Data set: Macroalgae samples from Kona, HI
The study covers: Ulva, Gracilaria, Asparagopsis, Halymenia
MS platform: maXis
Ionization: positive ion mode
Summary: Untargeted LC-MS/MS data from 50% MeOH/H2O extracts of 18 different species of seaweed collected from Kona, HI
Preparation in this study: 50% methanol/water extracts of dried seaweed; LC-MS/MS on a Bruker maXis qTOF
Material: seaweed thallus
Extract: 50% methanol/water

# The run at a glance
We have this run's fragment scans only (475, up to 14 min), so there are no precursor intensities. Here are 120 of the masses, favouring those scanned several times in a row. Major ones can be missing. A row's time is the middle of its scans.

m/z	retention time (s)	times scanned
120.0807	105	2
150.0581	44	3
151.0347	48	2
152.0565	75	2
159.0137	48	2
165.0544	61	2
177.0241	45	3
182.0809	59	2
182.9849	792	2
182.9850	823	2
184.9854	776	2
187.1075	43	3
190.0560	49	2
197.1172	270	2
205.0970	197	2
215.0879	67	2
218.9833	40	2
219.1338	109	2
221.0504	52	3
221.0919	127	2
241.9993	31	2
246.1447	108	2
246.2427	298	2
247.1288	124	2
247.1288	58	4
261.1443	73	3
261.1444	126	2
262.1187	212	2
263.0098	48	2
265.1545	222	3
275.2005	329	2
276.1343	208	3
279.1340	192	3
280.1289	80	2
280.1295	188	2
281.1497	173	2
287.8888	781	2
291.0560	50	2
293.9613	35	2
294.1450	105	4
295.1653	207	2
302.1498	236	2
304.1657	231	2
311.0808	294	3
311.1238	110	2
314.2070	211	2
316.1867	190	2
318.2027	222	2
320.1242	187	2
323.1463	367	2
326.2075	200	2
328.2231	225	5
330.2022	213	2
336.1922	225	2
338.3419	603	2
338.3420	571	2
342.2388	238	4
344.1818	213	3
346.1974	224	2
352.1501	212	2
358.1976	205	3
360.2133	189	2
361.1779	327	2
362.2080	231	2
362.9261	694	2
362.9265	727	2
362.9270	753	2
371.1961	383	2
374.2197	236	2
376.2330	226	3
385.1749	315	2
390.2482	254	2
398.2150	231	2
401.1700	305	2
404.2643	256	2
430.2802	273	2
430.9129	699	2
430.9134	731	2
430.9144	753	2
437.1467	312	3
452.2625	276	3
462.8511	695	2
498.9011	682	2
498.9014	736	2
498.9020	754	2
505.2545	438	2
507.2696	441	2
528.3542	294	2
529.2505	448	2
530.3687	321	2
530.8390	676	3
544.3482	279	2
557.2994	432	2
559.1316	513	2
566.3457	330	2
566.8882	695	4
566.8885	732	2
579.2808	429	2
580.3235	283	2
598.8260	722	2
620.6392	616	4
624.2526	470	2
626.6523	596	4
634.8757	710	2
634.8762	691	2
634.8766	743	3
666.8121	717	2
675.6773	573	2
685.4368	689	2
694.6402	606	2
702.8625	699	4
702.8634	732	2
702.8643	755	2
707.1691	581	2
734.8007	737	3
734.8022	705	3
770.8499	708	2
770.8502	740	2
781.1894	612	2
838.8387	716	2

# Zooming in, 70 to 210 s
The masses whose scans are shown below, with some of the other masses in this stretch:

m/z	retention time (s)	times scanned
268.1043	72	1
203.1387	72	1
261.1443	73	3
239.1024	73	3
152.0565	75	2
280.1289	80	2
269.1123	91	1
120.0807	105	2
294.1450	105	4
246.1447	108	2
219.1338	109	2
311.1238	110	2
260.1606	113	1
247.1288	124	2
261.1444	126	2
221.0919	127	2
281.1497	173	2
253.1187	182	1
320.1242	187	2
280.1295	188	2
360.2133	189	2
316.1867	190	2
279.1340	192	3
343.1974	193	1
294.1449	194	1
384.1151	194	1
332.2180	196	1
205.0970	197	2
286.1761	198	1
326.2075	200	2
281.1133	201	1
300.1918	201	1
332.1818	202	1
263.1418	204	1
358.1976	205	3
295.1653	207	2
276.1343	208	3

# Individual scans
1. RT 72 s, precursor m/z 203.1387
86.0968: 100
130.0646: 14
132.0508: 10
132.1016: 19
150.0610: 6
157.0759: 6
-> Ranked ion formulas (unconfirmed): C9H19N2O3+ 0.11. Fragments with one fitting formula: 132.1016 C6H14NO2+, 86.0968 C5H12N+. Possible markers: 86.0968 (leucine or isoleucine immonium).

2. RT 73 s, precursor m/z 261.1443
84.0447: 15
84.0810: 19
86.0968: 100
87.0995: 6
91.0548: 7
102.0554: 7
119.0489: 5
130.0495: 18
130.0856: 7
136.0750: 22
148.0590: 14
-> Tentative: Leu-Glu (C11H20N2O5, [M+H]+), CC(C)CC(N)C(=O)NC(CCC(=O)O)C(=O)O, or a close isomer.
Fragment ions: m/z 136.0750 C8H10NO+; m/z 130.0856 C6H12NO2+; m/z 130.0495 C5H8NO3+; m/z 102.0554 C4H8NO2+; m/z 86.0968 C5H12N+; m/z 84.0810 C5H10N+; m/z 84.0447 C4H6NO+

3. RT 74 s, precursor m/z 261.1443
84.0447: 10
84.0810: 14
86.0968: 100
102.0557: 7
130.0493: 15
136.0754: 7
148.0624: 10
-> Tentative: Leu-Glu (C11H20N2O5, [M+H]+), CC(C)CC(N)C(=O)NC(CCC(=O)O)C(=O)O, or a close isomer.
Fragment ions: m/z 148.0624 C8H8N2O+•; m/z 136.0754 C8H10NO+; m/z 130.0493 C5H8NO3+; m/z 102.0557 C4H8NO2+; m/z 86.0968 C5H12N+; m/z 84.0810 C5H10N+; m/z 84.0447 C4H6NO+

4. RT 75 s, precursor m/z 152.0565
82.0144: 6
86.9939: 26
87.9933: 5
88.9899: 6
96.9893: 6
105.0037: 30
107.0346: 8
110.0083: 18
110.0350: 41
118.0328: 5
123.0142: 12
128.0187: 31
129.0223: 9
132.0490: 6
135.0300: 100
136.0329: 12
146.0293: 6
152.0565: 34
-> Ion formula C5H6N5O+; adduct and structure open. Confidence 1.00.
Fragment ions: m/z 152.0565 C5H6N5O+ precursor; m/z 135.0300 C5H3N4O+ (NH3 lost); m/z 110.0350 C4H4N3O+ (CH2N2 lost); m/z 107.0346 C4H3N4+ (CH3NO lost)

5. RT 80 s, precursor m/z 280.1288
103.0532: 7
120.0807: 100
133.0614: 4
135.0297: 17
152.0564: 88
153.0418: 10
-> [M+H]+ of C13H17N3O4; a weak lead is Phe-Asn, NC(=O)CC(NC(=O)C(N)Cc1ccccc1)C(=O)O or something close to it. Confidence 0.69.
Fragment ions: m/z 153.0418 C7H7NO3+•; m/z 133.0614 C4H9N2O3+; m/z 120.0807 C8H10N+

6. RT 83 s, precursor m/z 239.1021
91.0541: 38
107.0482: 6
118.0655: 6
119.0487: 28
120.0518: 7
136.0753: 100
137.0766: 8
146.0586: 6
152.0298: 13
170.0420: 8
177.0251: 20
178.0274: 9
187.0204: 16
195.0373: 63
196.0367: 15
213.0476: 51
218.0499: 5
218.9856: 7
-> C11H15N2O4+; most likely C11H14N2O4 as [M+H]+. No structure assigned. Much of the strong signal is not assigned to this ion.

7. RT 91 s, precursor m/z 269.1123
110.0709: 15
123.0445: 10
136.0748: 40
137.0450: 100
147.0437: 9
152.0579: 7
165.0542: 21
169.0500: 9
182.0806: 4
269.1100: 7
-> Fragments with one fitting formula: 123.0445 C7H7O2+, 110.0709 C5H8N3+. Possible markers: 110.0709 (histidine immonium).

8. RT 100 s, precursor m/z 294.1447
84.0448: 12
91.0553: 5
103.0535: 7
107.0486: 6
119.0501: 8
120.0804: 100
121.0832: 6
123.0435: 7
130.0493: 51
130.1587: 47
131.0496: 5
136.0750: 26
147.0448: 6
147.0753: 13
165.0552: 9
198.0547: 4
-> Tentative composition C14H20N3O4+. Confidence 0.67.
Fragment ions: m/z 198.0547 C12H8NO2+; m/z 165.0552 C9H9O3+; m/z 147.0448 C9H7O2+; m/z 136.0750 C8H10NO+; m/z 130.0493 C5H8NO3+; m/z 123.0435 C7H7O2+; m/z 120.0804 C8H10N+; m/z 119.0501 C8H7O+; m/z 107.0486 C7H7O+; m/z 103.0535 C8H7+; m/z 84.0448 C4H6NO+

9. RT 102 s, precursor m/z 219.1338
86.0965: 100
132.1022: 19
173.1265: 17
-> C9H19N2O4+; most likely C9H18N2O4 as [M+H]+. No structure assigned. Confidence 0.99.
Fragment ions: m/z 132.1022 C6H14NO2+ (C3H5NO2 lost); m/z 86.0965 C5H12N+

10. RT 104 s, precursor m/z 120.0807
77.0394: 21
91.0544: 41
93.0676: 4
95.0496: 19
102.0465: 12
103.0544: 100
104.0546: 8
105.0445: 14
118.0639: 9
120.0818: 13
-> Ion formula C8H10N+; adduct and structure open. Confidence 1.00.
Fragment ions: m/z 120.0818 C8H10N+ precursor; m/z 103.0544 C8H7+ (NH3 lost); m/z 102.0465 C8H6+•; m/z 91.0544 C7H7+ (CH3N lost); m/z 77.0394 C6H5+ (C2H5N lost)

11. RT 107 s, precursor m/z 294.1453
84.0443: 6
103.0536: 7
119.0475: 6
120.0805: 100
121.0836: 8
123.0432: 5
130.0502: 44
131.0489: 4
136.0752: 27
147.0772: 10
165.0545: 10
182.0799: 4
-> Tentative: Phe-Gln (C14H19N3O4, [M+H]+), NC(=O)CCC(NC(=O)C(N)Cc1ccccc1)C(=O)O, or a close isomer.
Fragment ions: m/z 147.0772 C5H11N2O3+; m/z 136.0752 C8H10NO+; m/z 130.0502 C5H8NO3+; m/z 120.0805 C8H10N+; m/z 84.0443 C4H6NO+

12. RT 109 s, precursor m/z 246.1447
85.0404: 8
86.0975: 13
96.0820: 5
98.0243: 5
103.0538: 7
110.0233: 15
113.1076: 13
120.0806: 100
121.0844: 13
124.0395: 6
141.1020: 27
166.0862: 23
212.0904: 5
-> C10H20N3O4+; most likely C10H19N3O4 as [M+H]+. No structure assigned. Confidence 0.93. Class: Carboxylic acids and derivatives.
Fragment ions: m/z 166.0862 C9H12NO2+; m/z 141.1020 C7H13N2O+; m/z 124.0395 C6H6NO2+; m/z 120.0806 C8H10N+; m/z 113.1076 C6H13N2+; m/z 110.0233 C5H4NO2+; m/z 103.0538 C8H7+; m/z 98.0243 C4H4NO2+; m/z 85.0404 C3H5N2O+
Ranked candidates for C10H19N3O4 [M+H]+: Asn-Leu, CC(C)CC(NC(=O)C(N)CC(N)=O)C(=O)O: 0.27; something else: 0.73

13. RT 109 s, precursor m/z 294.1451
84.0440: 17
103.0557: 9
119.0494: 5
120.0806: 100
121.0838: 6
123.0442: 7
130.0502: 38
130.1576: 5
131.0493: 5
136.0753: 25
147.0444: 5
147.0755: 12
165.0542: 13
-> Tentative: Phe-Gln (C14H19N3O4, [M+H]+), NC(=O)CCC(NC(=O)C(N)Cc1ccccc1)C(=O)O, or a close isomer.
Fragment ions: m/z 147.0755 C5H11N2O3+; m/z 136.0753 C8H10NO+; m/z 130.0502 C5H8NO3+; m/z 120.0806 C8H10N+; m/z 84.0440 C4H6NO+

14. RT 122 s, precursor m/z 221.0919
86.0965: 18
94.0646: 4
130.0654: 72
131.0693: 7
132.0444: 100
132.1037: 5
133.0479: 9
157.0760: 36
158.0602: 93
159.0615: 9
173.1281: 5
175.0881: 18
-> Tentatively Oxindolylalanine, NC(CC1C(=O)Nc2ccccc21)C(=O)O (C11H12N2O3, [M+H]+). Confidence 0.55.
Fragment ions: m/z 158.0602 C10H8NO+ (CH5NO2 lost); m/z 157.0760 C10H9N2+ (CH2O2 + H2O lost); m/z 132.0444 C8H6NO+ (C3H7NO2 lost); m/z 130.0654 C9H8N+ (C2H5NO3 lost); m/z 94.0646 C6H8N+
Ranked candidates for C11H12N2O3 [M+H]+: Oxindolylalanine, NC(CC1C(=O)Nc2ccccc21)C(=O)O: 0.55; O=C(O)C1CC2c3ccccc3NOC2N1: 0.06; O=C(O)C1CC2(O)c3ccccc3NC2N1: 0.05; something else: 0.34

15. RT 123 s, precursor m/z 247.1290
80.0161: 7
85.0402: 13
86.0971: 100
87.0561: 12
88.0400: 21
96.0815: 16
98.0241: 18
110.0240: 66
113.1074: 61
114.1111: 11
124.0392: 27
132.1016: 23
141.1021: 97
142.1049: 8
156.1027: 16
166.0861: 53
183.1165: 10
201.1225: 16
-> [M+H]+ of C10H18N2O5; a weak lead is aspartylleucine, CC(C)CC(NC(=O)C(N)CC(=O)O)C(=O)O or something close to it. Confidence 0.62.
Fragment ions: m/z 201.1225 C9H17N2O3+ (CH2O2 lost); m/z 166.0861 C9H12NO2+; m/z 156.1027 C8H14NO2+ (C2H5NO3 lost); m/z 141.1021 C7H13N2O+; m/z 132.1016 C6H14NO2+; m/z 124.0392 C6H6NO2+; m/z 113.1074 C6H13N2+; m/z 110.0240 C5H4NO2+; m/z 98.0241 C4H4NO2+; m/z 96.0815 C6H10N+; m/z 88.0400 C3H6NO2+; m/z 87.0561 C3H7N2O+; m/z 86.0971 C5H12N+; m/z 85.0402 C3H5N2O+

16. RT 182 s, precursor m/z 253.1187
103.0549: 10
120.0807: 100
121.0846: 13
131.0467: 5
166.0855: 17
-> [M+H]+ of C12H16N2O4; a weak lead is Ser-phe, NC(CO)C(=O)NC(Cc1ccccc1)C(=O)O or something close to it. Confidence 0.68.
Fragment ions: m/z 166.0855 C9H12NO2+ (C3H5NO2 lost); m/z 120.0807 C8H10N+; m/z 103.0549 C8H7+

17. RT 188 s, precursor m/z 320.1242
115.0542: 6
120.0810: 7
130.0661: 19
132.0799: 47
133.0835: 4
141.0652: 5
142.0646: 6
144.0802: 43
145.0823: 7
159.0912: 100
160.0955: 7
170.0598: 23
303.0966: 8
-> [M+H]+ of C15H17N3O5; a weak lead is Tryptophyl-Aspartate, NC(Cc1c[nH]c2ccccc12)C(=O)NC(CC(=O)O)C(=O)O or something close to it. Confidence 0.68.
Fragment ions: m/z 303.0966 C15H15N2O5+ (NH3 lost); m/z 170.0598 C11H8NO+; m/z 159.0912 C10H11N2+; m/z 144.0802 C10H10N+; m/z 142.0646 C10H8N+; m/z 141.0652 C6H9N2O2+; m/z 132.0799 C9H10N+; m/z 120.0810 C8H10N+; m/z 115.0542 C9H7+

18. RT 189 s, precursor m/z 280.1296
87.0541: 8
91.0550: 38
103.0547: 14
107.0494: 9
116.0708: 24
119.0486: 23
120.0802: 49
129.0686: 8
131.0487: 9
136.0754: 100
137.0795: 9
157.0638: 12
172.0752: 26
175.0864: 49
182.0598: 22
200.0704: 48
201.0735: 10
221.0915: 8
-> [M+H]+ of C13H17N3O4; a weak lead is asparaginyl-phenylalanine, NC(=O)CC(N)C(=O)NC(Cc1ccccc1)C(=O)O or something close to it. Confidence 0.56.
Fragment ions: m/z 221.0915 C11H13N2O3+ (C2H5NO lost); m/z 200.0704 C12H10NO2+; m/z 182.0598 C12H8NO+; m/z 175.0864 C10H11N2O+; m/z 172.0752 C11H10NO+; m/z 136.0754 C8H10NO+; m/z 131.0487 C9H7O+; m/z 120.0802 C8H10N+; m/z 119.0486 C8H7O+; m/z 116.0708 C5H10NO2+; m/z 107.0494 C7H7O+; m/z 103.0547 C8H7+; m/z 91.0550 C7H7+

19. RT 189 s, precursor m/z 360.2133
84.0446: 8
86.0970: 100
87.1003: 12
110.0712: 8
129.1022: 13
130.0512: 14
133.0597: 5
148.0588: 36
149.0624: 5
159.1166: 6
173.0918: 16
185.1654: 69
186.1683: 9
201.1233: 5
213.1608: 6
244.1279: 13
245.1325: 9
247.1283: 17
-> C16H30N3O6+; most likely C16H29N3O6 as [M+H]+. No structure assigned. Confidence 0.95.
Fragment ions: m/z 247.1283 C10H19N2O5+; m/z 201.1233 C9H17N2O3+; m/z 185.1654 C10H21N2O+; m/z 173.0918 C7H13N2O3+; m/z 159.1166 C12H15+; m/z 129.1022 C6H13N2O+; m/z 110.0712 C5H8N3+; m/z 86.0970 C5H12N+; m/z 84.0446 C4H6NO+
Ranked candidates for C16H29N3O6 [M+H]+: Leu-Val-Glu, CC(C)CC(N)C(=O)NC(C(=O)NC(CCC(=O)O)C(=O)O)C(C)C: 0.18; Ile-Val-Glu, CCC(C)C(N)C(=O)NC(C(=O)NC(CCC(=O)O)C(=O)O)C(C)C: 0.09; Val-Leu-Glu, CC(C)CC(NC(=O)C(N)C(C)C)C(=O)NC(CCC(=O)O)C(=O)O: 0.04; something else: 0.69

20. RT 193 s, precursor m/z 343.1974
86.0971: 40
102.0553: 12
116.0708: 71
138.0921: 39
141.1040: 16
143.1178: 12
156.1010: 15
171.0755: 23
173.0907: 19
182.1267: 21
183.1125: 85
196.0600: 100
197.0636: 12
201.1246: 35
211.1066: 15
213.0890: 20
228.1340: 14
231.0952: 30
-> [M+H]+ of C15H26N4O5; a weak lead is Leu-Asn-Pro, CC(C)CC(N)C(=O)NC(CC(N)=O)C(=O)N1CCCC1C(=O)O or something close to it. Confidence 0.51.
Fragment ions: m/z 228.1340 C10H18N3O3+; m/z 213.0890 C12H11N3O+•; m/z 196.0600 C9H10NO4+; m/z 183.1125 C9H15N2O2+; m/z 171.0755 C7H11N2O3+; m/z 156.1010 C8H14NO2+; m/z 143.1178 C7H15N2O+; m/z 138.0921 C8H12NO+; m/z 116.0708 C5H10NO2+; m/z 102.0553 C4H8NO2+; m/z 86.0971 C5H12N+
Ranked candidates for C15H26N4O5 [M+H]+: Leu-Asn-Pro, CC(C)CC(N)C(=O)NC(CC(N)=O)C(=O)N1CCCC1C(=O)O: 0.15; Ile-Asn-Pro, CCC(C)C(N)C(=O)NC(CC(N)=O)C(=O)N1CCCC1C(=O)O: 0.07; something else: 0.78

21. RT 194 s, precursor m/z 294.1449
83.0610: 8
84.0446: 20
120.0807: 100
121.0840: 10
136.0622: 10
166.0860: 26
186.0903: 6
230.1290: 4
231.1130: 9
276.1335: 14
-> [M+H]+ of C14H19N3O4; probably Gln-Phe, NC(=O)CCC(N)C(=O)NC(Cc1ccccc1)C(=O)O or a near isomer. Confidence 0.75.
Fragment ions: m/z 276.1335 C14H18N3O3+ (H2O lost); m/z 231.1130 C13H15N2O2+ (CH5NO2 lost); m/z 230.1290 C13H16N3O+ (CH2O2 + H2O lost); m/z 166.0860 C9H12NO2+; m/z 136.0622 C7H8N2O+•; m/z 120.0807 C8H10N+; m/z 84.0446 C4H6NO+; m/z 83.0610 C4H7N2+

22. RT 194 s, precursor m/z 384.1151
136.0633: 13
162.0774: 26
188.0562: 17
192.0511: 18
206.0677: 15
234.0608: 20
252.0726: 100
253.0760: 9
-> [M+H]+ of S-N6-succinyladenosine (C14H17N5O8); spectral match. O=C(O)CC(Nc1ncnc2c1ncn2C1OC(CO)C(O)C1O)C(=O)O.
Fragment ions: m/z 252.0726 C9H10N5O4+ from *n1cnc2c(NC(CC(=O)O)C(=O)O)ncnc21; m/z 234.0608 C8H12NO7+; m/z 206.0677 C8H8N5O2+; m/z 162.0774 C7H8N5+; m/z 136.0633 C7H8N2O+•

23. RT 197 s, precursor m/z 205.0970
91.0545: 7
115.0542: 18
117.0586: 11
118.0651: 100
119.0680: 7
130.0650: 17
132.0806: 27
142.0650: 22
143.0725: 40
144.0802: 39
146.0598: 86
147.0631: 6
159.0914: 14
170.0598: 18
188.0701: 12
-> Neutral formula C11H12N2O2 ([M+H]+); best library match Tryptophan, SMILES NC(Cc1c[nH]c2ccccc12)C(=O)O.
Fragment ions: m/z 188.0701 C11H10NO2+ (NH3 lost); m/z 170.0598 C11H8NO+ (H2O + NH3 lost); m/z 159.0914 C10H11N2+ tryptophan immonium; m/z 146.0598 C9H8NO+ (C2H5NO lost); m/z 144.0802 C10H10N+ (CH3NO2 lost); m/z 143.0725 C10H9N+•; m/z 142.0650 C10H8N+ (CH5NO2 lost); m/z 132.0806 C9H10N+ from *Cc1c[nH]c2ccccc12; m/z 130.0650 C9H8N+ indolylmethyl (quinolinium); m/z 118.0651 C8H8N+ from *c1c[nH]c2ccccc12; m/z 115.0542 C9H7+ (C2H6N2O2 lost); m/z 91.0545 C7H7+

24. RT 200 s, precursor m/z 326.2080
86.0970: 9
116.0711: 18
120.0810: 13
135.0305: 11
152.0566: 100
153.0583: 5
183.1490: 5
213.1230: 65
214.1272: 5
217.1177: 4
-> Tentative composition C16H28N3O4+. The call may need more than this one scan. Confidence 0.54.
Fragment ions: m/z 217.1177 C9H17N2O4+; m/z 213.1230 C10H17N2O3+; m/z 183.1490 C10H19N2O+; m/z 135.0305 C7H5NO2+•; m/z 120.0810 C8H10N+; m/z 116.0711 C5H10NO2+; m/z 86.0970 C5H12N+
Ranked candidates for C16H27N3O4 [M+H]+: Leu-Pro-Pro, CC(C)CC(N)C(=O)N1CCCC1C(=O)N1CCCC1C(=O)O: 0.19; Ile-Pro-Pro, CCC(C)C(N)C(=O)N1CCCC1C(=O)N1CCCC1C(=O)O: 0.15; something else: 0.66

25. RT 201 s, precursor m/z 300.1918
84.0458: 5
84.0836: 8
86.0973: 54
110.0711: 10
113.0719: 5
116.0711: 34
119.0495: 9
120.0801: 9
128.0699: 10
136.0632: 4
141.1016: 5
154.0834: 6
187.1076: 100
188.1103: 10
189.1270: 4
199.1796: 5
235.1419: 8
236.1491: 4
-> C14H26N3O4+; most likely C14H25N3O4 as [M+H]+. No structure assigned. Confidence 0.91.
Fragment ions: m/z 199.1796 C11H23N2O+; m/z 189.1270 C13H17O+; m/z 187.1076 C8H15N2O3+; m/z 141.1016 C7H13N2O+; m/z 128.0699 C6H10NO2+; m/z 120.0801 C8H10N+; m/z 119.0495 C8H7O+; m/z 116.0711 C5H10NO2+; m/z 110.0711 C5H8N3+; m/z 86.0973 C5H12N+
Ranked candidates for C14H25N3O4 [M+H]+: Leu-Ala-Pro, CC(C)CC(N)C(=O)NC(C)C(=O)N1CCCC1C(=O)O: 0.08; Ile-Ala-Pro, CCC(C)C(N)C(=O)NC(C)C(=O)N1CCCC1C(=O)O: 0.06; something else: 0.86

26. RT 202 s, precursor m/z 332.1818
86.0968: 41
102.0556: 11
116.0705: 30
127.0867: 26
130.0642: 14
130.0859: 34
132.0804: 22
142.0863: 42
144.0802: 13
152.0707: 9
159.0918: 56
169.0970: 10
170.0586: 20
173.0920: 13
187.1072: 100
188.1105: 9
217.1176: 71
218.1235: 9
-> C14H26N3O6+; most likely C14H25N3O6 as [M+H]+. No structure assigned. Confidence 0.87.
Fragment ions: m/z 217.1176 C9H17N2O4+; m/z 187.1072 C8H15N2O3+; m/z 173.0920 C7H13N2O3+; m/z 169.0970 C8H13N2O2+; m/z 159.0918 C10H11N2+; m/z 152.0707 C8H10NO2+; m/z 144.0802 C10H10N+; m/z 142.0863 C7H12NO2+; m/z 132.0804 C9H10N+; m/z 130.0859 C6H12NO2+; m/z 130.0642 C9H8N+; m/z 127.0867 C6H11N2O+; m/z 116.0705 C5H10NO2+; m/z 102.0556 C4H8NO2+; m/z 86.0968 C5H12N+

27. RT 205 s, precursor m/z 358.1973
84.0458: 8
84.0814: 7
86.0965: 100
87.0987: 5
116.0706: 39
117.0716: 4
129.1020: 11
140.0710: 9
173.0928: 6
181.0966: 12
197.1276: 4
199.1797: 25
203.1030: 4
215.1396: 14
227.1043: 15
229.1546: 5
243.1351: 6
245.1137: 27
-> C16H28N3O6+; most likely C16H27N3O6 as [M+H]+. No structure assigned. Confidence 0.95.
Fragment ions: m/z 245.1137 C10H17N2O5+; m/z 229.1546 C11H21N2O3+; m/z 227.1043 C13H13N3O+•; m/z 215.1396 C10H19N2O3+; m/z 203.1030 C8H15N2O4+; m/z 199.1797 C11H23N2O+; m/z 197.1276 C10H17N2O2+; m/z 181.0966 C9H13N2O2+; m/z 173.0928 C7H13N2O3+; m/z 140.0710 C7H10NO2+; m/z 129.1020 C6H13N2O+; m/z 116.0706 C5H10NO2+; m/z 86.0965 C5H12N+; m/z 84.0814 C5H10N+
Ranked candidates for C16H27N3O6 [M+H]+: Glu-Ile-Pro, CCC(C)C(NC(=O)C(N)CCC(=O)O)C(=O)N1CCCC1C(=O)O: 0.05; Glu-Leu-Pro, CC(C)CC(NC(=O)C(N)CCC(=O)O)C(=O)N1CCCC1C(=O)O: 0.05; Ile-Glu-Pro, CCC(C)C(N)C(=O)NC(CCC(=O)O)C(=O)N1CCCC1C(=O)O: 0.04; Leu-Glu-Pro, CC(C)CC(N)C(=O)NC(CCC(=O)O)C(=O)N1CCCC1C(=O)O: 0.04; something else: 0.82

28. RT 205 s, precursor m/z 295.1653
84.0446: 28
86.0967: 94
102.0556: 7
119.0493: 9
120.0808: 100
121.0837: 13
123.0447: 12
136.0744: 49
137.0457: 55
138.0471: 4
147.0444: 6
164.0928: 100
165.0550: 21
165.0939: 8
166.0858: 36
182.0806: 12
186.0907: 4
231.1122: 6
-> Ion formula C15H23N2O4+; adduct and structure open. Confidence 0.96.
Fragment ions: m/z 231.1122 C13H15N2O2+; m/z 186.0907 C12H12NO+; m/z 182.0806 C9H12NO3+; m/z 166.0858 C9H12NO2+; m/z 165.0550 C9H9O3+; m/z 147.0444 C9H7O2+; m/z 123.0447 C7H7O2+; m/z 120.0808 C8H10N+; m/z 119.0493 C8H7O+; m/z 102.0556 C4H8NO2+; m/z 86.0967 C5H12N+; m/z 84.0446 C4H6NO+

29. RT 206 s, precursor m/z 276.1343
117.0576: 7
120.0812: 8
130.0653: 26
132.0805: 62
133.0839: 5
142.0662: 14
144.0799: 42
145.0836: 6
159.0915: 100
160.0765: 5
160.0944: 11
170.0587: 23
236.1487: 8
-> [M+H]+ of C14H17N3O3; a weak lead is tryptophylalanine, CC(NC(=O)C(N)Cc1c[nH]c2ccccc12)C(=O)O or something close to it. Confidence 0.68.
Fragment ions: m/z 160.0765 C10H10NO+; m/z 159.0915 C10H11N2+; m/z 144.0799 C10H10N+; m/z 132.0805 C9H10N+; m/z 130.0653 C9H8N+; m/z 120.0812 C8H10N+

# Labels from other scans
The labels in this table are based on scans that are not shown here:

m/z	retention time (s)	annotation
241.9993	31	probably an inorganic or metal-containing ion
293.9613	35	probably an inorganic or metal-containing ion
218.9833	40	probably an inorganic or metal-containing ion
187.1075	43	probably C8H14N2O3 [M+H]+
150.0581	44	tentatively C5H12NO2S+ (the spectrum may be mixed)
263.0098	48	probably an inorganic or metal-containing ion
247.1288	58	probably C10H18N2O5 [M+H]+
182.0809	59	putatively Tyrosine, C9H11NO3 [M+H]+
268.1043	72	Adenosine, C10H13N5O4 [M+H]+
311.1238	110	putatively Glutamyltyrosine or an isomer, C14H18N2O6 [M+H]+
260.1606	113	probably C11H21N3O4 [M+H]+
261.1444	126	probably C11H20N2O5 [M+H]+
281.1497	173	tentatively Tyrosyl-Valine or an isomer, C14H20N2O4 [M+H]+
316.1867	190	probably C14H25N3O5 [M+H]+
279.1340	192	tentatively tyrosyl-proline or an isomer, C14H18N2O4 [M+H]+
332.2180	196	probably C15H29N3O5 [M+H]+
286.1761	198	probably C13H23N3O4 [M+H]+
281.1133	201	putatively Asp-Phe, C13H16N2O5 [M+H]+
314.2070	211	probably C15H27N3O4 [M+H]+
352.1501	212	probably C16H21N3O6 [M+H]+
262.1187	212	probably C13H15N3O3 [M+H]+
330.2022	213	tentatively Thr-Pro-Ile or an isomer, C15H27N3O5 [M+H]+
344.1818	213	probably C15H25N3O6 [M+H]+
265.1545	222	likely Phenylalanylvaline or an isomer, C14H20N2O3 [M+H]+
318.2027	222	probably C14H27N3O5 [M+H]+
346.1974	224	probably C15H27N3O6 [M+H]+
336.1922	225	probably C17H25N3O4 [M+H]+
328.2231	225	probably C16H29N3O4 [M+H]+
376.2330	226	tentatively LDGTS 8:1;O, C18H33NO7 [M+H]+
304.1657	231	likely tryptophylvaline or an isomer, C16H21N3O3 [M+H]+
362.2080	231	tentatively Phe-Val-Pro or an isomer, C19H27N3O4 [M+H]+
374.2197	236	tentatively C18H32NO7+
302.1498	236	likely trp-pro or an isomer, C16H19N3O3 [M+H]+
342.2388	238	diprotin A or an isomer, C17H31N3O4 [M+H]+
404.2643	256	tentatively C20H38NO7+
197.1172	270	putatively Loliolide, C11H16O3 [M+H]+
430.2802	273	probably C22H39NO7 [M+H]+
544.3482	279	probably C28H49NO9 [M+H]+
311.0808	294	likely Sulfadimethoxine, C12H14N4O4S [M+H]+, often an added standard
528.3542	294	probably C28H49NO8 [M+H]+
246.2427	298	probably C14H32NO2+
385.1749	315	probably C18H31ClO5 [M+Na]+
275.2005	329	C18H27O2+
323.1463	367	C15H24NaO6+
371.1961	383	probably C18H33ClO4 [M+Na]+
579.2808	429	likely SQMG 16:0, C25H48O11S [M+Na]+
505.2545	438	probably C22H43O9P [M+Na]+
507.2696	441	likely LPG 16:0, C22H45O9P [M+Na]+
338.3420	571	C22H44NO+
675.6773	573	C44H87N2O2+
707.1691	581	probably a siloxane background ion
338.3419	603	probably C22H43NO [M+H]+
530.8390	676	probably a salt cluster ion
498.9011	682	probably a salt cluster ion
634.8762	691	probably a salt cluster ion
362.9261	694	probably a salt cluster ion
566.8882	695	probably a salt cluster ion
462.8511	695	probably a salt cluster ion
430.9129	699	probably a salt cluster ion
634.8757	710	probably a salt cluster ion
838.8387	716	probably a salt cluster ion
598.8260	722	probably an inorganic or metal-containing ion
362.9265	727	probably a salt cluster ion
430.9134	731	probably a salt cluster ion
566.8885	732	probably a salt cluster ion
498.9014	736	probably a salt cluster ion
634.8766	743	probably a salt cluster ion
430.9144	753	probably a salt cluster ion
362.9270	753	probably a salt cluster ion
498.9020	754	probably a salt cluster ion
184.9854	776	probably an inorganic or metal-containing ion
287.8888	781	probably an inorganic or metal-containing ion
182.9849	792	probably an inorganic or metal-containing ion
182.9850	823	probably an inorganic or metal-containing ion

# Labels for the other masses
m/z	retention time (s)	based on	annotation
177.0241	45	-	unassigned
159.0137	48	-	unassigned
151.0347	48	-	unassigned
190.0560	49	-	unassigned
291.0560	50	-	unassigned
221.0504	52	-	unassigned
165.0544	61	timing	probably [M+H-NH3]+ of the molecule that gives 182.0809 (putatively Tyrosine)
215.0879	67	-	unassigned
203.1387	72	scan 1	unassigned
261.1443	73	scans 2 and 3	tentatively Leu-Glu or an isomer, C11H20N2O5 [M+H]+
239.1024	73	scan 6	probably C11H14N2O4 [M+H]+ (the spectrum may be mixed)
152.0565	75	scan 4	C5H6N5O+
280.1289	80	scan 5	tentatively Phe-Asn or an isomer, C13H17N3O4 [M+H]+
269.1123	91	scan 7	unassigned
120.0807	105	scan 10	C8H10N+
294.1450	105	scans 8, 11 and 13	tentatively Phe-Gln or an isomer, C14H19N3O4 [M+H]+
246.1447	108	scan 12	probably C10H19N3O4 [M+H]+
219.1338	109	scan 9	probably C9H18N2O4 [M+H]+
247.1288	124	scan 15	tentatively aspartylleucine or an isomer, C10H18N2O5 [M+H]+
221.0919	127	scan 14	tentatively Oxindolylalanine, C11H12N2O3 [M+H]+
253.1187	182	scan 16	tentatively Ser-phe or an isomer, C12H16N2O4 [M+H]+
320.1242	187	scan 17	tentatively Tryptophyl-Aspartate or an isomer, C15H17N3O5 [M+H]+
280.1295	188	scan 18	tentatively asparaginyl-phenylalanine or an isomer, C13H17N3O4 [M+H]+
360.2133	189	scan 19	probably C16H29N3O6 [M+H]+
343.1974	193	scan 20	tentatively Leu-Asn-Pro or an isomer, C15H26N4O5 [M+H]+
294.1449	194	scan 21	likely Gln-Phe or an isomer, C14H19N3O4 [M+H]+
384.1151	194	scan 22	putatively S-N6-succinyladenosine, C14H17N5O8 [M+H]+
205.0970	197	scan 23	putatively Tryptophan, C11H12N2O2 [M+H]+
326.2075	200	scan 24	tentatively C16H28N3O4+
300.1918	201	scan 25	probably C14H25N3O4 [M+H]+
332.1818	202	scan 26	probably C14H25N3O6 [M+H]+
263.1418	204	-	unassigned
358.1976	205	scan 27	probably C16H27N3O6 [M+H]+
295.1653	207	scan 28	C15H23N2O4+
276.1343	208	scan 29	tentatively tryptophylalanine or an isomer, C14H17N3O3 [M+H]+
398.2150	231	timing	probably [M+Na]+ of the molecule that gives 376.2330 (tentatively LDGTS 8:1;O)
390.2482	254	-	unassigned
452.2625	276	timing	probably [M+Na]+ of the molecule that gives 430.2802 (C22H39NO7)
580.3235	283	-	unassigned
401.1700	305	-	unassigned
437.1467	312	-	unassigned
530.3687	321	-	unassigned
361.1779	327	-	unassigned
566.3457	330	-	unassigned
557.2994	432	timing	probably [M+H]+ of the molecule that gives 579.2808 (likely SQMG 16:0)
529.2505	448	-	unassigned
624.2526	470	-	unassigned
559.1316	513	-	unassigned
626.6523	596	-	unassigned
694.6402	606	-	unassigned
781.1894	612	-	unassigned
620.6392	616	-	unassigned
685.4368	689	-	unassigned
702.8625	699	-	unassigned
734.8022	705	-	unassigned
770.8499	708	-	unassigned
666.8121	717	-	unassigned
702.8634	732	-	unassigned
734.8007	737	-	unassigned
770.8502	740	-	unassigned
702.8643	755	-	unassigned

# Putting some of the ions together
- At 59 s, 2 masses probably come from one molecule, putatively Tyrosine (C9H11NO3): 182.0809 [M+H]+ and 165.0544 [M+H-NH3]+.
- At 226 s, 2 masses probably come from one molecule, tentatively LDGTS 8:1;O (C18H33NO7): 376.2330 [M+H]+ and 398.2150 [M+Na]+.
- At 273 s, 2 masses probably come from one molecule, C22H39NO7: 430.2802 [M+H]+ and 452.2625 [M+Na]+.
- At 429 s, 2 masses probably come from one molecule, likely SQMG 16:0 (C25H48O11S): 579.2808 [M+Na]+ and 557.2994 [M+H]+.